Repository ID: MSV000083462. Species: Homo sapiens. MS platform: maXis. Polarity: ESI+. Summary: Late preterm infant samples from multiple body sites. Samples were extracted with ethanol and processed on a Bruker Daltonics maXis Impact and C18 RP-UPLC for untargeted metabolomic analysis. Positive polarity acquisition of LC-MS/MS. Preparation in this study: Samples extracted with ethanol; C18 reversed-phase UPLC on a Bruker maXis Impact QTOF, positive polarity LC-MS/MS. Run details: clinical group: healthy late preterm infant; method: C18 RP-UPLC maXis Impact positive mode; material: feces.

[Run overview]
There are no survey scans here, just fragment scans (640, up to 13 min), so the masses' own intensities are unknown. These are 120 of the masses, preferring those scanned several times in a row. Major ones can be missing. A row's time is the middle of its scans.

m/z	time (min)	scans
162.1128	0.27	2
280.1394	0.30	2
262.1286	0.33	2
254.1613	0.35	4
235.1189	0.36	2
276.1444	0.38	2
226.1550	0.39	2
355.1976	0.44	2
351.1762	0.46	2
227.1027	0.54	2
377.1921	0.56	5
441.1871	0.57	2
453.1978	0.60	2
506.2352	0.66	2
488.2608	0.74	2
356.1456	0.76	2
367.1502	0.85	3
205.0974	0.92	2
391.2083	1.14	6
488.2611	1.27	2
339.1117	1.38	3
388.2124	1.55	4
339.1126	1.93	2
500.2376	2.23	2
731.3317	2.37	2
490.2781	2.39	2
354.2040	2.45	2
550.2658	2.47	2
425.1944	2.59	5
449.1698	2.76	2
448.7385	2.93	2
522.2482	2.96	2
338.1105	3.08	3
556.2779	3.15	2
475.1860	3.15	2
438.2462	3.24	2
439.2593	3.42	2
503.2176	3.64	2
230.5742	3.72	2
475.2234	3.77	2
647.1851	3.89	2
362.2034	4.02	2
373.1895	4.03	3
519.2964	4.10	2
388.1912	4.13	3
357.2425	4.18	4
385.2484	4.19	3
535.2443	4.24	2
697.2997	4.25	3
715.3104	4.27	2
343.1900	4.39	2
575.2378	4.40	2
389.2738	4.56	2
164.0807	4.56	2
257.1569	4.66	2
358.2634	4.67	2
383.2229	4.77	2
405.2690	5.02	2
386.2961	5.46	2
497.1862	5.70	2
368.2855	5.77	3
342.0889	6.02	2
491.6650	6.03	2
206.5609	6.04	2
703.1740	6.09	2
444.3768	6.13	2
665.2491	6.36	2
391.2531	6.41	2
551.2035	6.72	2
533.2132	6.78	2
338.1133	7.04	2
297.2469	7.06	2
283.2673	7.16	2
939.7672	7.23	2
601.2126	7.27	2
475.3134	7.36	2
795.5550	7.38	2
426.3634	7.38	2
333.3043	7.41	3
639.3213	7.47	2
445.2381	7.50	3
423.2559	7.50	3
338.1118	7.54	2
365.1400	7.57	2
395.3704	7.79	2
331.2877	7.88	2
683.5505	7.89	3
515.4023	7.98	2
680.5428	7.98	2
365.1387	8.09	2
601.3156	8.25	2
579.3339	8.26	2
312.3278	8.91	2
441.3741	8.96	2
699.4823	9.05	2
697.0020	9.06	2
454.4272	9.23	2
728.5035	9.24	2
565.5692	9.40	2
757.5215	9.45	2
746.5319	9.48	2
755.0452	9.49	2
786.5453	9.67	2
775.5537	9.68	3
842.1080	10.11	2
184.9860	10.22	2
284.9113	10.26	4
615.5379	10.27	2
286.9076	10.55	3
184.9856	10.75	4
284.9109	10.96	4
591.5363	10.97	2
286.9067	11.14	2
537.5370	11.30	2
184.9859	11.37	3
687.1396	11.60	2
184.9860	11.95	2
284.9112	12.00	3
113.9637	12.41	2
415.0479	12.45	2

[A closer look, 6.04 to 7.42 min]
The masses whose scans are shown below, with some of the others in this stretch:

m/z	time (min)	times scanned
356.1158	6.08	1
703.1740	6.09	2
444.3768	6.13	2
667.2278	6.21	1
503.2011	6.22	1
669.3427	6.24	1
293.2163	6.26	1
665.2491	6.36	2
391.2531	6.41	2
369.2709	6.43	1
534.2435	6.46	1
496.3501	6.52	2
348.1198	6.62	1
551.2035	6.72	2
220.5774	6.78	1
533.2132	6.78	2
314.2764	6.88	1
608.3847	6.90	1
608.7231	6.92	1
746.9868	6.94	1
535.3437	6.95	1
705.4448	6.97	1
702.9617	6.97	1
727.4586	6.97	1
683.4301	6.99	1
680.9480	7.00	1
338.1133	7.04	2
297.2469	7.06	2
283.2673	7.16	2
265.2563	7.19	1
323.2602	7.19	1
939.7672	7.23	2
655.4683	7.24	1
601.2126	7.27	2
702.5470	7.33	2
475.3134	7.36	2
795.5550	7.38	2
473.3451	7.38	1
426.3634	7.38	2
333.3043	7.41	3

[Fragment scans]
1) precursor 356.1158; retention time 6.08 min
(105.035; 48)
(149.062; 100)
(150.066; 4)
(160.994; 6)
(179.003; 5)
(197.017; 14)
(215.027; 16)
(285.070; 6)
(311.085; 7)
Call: Tentative formulas, best first: C18H19N3O3P+, score 0.42.

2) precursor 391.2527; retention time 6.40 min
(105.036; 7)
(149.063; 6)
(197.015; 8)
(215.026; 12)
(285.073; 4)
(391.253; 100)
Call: Best ion formula, uncertain: C23H35O5+. A better scan would help confirm this.

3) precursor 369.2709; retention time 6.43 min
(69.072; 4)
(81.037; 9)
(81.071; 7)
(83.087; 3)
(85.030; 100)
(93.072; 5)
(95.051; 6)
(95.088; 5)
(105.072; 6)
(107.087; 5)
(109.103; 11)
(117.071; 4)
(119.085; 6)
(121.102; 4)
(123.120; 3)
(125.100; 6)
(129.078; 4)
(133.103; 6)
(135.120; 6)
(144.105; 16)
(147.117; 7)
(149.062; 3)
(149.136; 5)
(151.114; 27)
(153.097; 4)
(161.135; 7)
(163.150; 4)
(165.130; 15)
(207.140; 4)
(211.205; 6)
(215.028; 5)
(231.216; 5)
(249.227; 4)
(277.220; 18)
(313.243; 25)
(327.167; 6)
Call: Small ions: 109.103 C8H13+, 95.051 C6H7O+, 93.072 C7H9+, 85.030 C4H5O2+, 81.071 C6H9+.

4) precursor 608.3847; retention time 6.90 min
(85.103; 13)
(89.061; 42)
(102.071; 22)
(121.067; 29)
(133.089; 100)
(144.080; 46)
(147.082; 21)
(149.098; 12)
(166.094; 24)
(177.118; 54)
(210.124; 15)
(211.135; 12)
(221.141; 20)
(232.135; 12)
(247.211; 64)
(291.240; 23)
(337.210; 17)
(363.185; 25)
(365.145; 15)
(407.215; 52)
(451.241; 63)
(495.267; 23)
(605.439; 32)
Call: Best ion formula, uncertain: C26H58NO14+. A better scan would help confirm this.

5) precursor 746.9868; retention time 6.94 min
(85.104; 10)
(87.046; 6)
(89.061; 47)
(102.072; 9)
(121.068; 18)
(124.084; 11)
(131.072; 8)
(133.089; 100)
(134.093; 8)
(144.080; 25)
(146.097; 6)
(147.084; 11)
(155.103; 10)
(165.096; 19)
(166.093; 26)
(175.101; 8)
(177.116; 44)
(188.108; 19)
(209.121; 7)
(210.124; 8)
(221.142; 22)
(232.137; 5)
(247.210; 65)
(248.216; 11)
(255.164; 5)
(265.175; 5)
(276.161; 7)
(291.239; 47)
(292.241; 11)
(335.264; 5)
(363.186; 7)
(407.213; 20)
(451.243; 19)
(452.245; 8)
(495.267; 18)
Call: Small ions: 89.061 C4H9O2+, 87.046 C4H7O2+. Commonly read as 89.061 (polyethylene glycol unit), though other structures fit.

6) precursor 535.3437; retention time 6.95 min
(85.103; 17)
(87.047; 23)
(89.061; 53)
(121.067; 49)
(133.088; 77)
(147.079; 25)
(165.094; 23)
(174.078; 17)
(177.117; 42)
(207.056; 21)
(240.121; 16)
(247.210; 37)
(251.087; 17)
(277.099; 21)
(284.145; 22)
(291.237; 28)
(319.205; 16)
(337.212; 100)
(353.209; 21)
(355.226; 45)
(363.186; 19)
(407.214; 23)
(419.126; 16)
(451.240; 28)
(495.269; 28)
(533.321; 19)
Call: Small ions: 89.061 C4H9O2+, 85.103 C6H13+. Commonly read as 89.061 (polyethylene glycol unit), though other structures fit.

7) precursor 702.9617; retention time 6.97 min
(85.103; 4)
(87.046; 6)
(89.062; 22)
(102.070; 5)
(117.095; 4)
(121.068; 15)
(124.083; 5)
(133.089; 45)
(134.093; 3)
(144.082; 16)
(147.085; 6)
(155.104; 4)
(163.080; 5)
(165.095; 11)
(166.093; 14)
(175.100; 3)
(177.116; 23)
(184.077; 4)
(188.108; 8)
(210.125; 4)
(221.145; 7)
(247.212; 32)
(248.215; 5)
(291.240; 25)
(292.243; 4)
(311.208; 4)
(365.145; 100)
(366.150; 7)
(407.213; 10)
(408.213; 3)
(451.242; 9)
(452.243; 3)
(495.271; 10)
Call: Small ions: 89.062 C4H9O2+, 87.046 C4H7O2+. Commonly read as 89.062 (polyethylene glycol unit), though other structures fit.

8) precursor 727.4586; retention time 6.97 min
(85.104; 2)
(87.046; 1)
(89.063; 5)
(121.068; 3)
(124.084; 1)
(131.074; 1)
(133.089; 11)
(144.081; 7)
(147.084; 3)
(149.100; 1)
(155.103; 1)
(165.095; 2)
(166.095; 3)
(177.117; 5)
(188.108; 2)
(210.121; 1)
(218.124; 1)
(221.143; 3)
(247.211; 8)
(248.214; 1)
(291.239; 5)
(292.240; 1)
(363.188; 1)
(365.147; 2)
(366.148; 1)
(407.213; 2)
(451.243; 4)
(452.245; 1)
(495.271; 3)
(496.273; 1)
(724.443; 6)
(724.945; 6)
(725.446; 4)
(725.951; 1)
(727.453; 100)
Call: Best ion formula, uncertain: C37H68NaO12+. This ion alone may not settle the call.

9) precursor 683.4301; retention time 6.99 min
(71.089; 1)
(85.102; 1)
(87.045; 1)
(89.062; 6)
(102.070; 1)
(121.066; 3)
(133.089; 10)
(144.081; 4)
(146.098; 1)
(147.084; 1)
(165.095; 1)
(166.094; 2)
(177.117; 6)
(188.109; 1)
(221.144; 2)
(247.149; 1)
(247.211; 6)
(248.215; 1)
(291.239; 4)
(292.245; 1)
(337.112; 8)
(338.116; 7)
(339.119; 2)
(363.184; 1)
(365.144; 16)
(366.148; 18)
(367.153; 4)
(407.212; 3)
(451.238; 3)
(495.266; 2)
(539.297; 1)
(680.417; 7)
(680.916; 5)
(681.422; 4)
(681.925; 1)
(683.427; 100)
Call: Best ion formula, uncertain: C35H64NaO11+. A better scan would help confirm this.

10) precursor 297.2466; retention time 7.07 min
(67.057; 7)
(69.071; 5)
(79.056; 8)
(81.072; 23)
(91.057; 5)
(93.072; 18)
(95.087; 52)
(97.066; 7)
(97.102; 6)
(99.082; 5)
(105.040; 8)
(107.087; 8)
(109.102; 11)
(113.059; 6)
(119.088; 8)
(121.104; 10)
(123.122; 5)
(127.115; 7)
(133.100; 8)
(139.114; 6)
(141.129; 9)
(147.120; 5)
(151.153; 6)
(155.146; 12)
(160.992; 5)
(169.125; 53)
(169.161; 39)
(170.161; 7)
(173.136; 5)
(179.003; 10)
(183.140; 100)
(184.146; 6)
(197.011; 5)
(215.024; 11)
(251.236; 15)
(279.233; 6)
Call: Best ion formula, uncertain: C18H33O3+. Confidence 0.90.

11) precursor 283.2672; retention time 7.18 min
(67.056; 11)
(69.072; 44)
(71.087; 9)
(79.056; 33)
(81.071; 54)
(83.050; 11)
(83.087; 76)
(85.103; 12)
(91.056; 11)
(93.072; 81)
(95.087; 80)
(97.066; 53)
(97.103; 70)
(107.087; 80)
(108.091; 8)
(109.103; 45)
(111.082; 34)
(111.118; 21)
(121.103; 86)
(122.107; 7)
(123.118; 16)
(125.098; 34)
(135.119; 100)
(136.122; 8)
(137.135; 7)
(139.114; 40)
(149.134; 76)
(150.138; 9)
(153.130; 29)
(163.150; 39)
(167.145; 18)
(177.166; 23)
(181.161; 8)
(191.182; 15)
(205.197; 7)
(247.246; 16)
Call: Mass differences fit 2 H2O to 247.246. Small ions: 109.103 C8H13+, 97.103 C7H13+, 95.087 C7H11+, 83.087 C6H11+, 81.071 C6H9+.

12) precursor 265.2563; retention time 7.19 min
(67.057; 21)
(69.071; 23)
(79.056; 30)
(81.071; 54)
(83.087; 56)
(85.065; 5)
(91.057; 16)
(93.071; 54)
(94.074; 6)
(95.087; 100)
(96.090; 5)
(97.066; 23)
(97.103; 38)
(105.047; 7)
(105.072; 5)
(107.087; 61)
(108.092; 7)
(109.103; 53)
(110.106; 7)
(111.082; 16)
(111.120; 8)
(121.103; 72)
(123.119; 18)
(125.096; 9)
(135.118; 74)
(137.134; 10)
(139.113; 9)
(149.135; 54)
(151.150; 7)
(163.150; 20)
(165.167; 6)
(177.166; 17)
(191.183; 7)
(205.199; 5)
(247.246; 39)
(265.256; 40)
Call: Best ion formula, uncertain: C18H33O+. This ion alone may not settle the call. Confidence 0.55.

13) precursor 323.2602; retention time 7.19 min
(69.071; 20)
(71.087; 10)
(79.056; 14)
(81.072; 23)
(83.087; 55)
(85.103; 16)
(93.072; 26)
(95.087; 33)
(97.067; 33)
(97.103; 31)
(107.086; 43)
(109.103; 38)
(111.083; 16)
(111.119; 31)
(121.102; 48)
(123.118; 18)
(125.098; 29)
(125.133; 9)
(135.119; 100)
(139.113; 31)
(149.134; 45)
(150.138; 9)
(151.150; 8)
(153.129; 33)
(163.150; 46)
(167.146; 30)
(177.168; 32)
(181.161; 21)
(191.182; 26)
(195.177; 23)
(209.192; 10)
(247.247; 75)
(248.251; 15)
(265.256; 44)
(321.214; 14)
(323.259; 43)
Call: Best ion formula, uncertain: C18H36NaO3+. A better scan would help confirm this. Confidence 0.66.
Chance of each structure for C18H36O3 [M+Na]+:
- 18-hydroxyoctadecanoic acid, O=C(O)CCCCCCCCCCCCCCCCCO, p=15%
- 10(S)-Hydroxyoctadecanoic acid, CCCCCCCCC(O)CCCCCCCCC(=O)O, p=7%
- 9-hydroxy-octadecanoate, CCCCCCCCCC(O)CCCCCCCC(=O)O, p=3%
- something else, p=75%

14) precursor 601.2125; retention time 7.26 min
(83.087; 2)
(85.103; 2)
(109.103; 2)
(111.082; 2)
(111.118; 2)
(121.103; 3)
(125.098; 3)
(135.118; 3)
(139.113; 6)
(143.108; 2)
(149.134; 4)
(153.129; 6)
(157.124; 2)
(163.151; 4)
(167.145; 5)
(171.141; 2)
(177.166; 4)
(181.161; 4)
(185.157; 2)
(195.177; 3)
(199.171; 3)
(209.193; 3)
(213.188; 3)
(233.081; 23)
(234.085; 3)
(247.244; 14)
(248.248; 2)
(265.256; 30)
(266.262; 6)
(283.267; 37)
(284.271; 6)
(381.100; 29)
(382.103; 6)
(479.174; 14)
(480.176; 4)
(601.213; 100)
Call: Small ions: 149.134 C11H17+, 135.118 C10H15+, 121.103 C9H13+, 111.118 C8H15+, 85.103 C6H13+.

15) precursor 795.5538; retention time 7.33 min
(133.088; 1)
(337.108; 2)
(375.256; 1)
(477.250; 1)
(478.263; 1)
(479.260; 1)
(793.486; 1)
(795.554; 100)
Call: Best ion formula, uncertain: C39H80NaO14+. This ion alone may not settle the call.

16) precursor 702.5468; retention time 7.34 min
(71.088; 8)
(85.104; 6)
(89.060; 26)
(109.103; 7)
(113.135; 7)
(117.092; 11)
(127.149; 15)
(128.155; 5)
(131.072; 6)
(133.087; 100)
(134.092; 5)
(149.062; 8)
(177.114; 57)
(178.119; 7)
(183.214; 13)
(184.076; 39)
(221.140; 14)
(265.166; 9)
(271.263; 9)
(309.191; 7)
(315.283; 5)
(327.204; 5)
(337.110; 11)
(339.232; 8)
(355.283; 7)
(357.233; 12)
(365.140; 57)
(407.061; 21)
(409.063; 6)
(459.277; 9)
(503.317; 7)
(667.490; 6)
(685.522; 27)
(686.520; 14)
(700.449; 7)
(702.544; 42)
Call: Mass differences fit NH3 to 685.522. Small ions: 127.149 C9H19+, 113.135 C8H17+, 109.103 C8H13+, 89.060 C4H9O2+. Commonly read as 89.060 (polyethylene glycol unit), though other structures fit.

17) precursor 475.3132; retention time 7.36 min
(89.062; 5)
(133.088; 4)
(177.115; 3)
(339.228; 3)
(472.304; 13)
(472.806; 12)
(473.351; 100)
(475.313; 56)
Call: Best ion formula, uncertain: C27H43N2O5+. This spectrum alone may not be enough to confirm it. Some main peaks are unassigned, so the spectrum may be mixed.

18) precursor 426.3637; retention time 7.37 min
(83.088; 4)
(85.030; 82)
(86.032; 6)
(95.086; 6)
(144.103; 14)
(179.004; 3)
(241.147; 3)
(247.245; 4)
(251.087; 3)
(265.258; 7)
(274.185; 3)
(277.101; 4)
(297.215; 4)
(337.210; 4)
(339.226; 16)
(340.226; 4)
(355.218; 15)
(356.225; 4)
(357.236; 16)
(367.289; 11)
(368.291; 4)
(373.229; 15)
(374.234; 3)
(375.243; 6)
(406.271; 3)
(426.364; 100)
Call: Ion formula C25H48NO4+; adduct and structure open. Confidence 0.97. Likely class: Fatty Acyls. A better scan would help confirm this.

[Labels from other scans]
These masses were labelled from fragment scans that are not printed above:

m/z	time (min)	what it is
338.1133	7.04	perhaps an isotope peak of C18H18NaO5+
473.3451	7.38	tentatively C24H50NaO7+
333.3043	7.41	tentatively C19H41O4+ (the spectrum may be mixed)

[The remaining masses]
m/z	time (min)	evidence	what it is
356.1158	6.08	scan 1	not assigned
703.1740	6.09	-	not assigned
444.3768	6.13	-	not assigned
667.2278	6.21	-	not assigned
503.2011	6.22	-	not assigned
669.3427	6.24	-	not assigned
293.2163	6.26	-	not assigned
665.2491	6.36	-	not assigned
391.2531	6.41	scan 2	tentatively C23H35O5+
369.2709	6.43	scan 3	not assigned
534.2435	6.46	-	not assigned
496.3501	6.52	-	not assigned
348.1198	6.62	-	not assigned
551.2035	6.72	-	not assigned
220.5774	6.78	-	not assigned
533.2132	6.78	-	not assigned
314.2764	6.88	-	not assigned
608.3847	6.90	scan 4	tentatively C26H58NO14+, in a PEG-type series, so probably a contaminant
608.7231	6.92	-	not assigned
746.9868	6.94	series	probably a PEG-type polymer or detergent, one of a series 44.026 Da apart in neutral mass
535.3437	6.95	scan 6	not assigned
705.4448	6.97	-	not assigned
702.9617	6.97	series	probably a PEG-type polymer or detergent, one of a series 44.026 Da apart in neutral mass
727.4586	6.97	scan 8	tentatively C37H68NaO12+
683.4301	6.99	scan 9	tentatively C35H64NaO11+
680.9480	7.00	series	probably a PEG-type polymer or detergent, one of a series 44.026 Da apart in neutral mass
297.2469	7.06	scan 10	tentatively C18H33O3+
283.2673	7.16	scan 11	not assigned
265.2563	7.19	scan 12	tentatively C18H33O+
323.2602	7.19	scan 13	tentatively C18H36NaO3+
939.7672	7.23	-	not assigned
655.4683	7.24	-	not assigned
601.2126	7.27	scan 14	not assigned
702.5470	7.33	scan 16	not assigned
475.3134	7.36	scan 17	tentatively C27H43N2O5+ (the spectrum may be mixed)
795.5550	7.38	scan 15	tentatively C39H80NaO14+
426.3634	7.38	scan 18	probably C25H48NO4+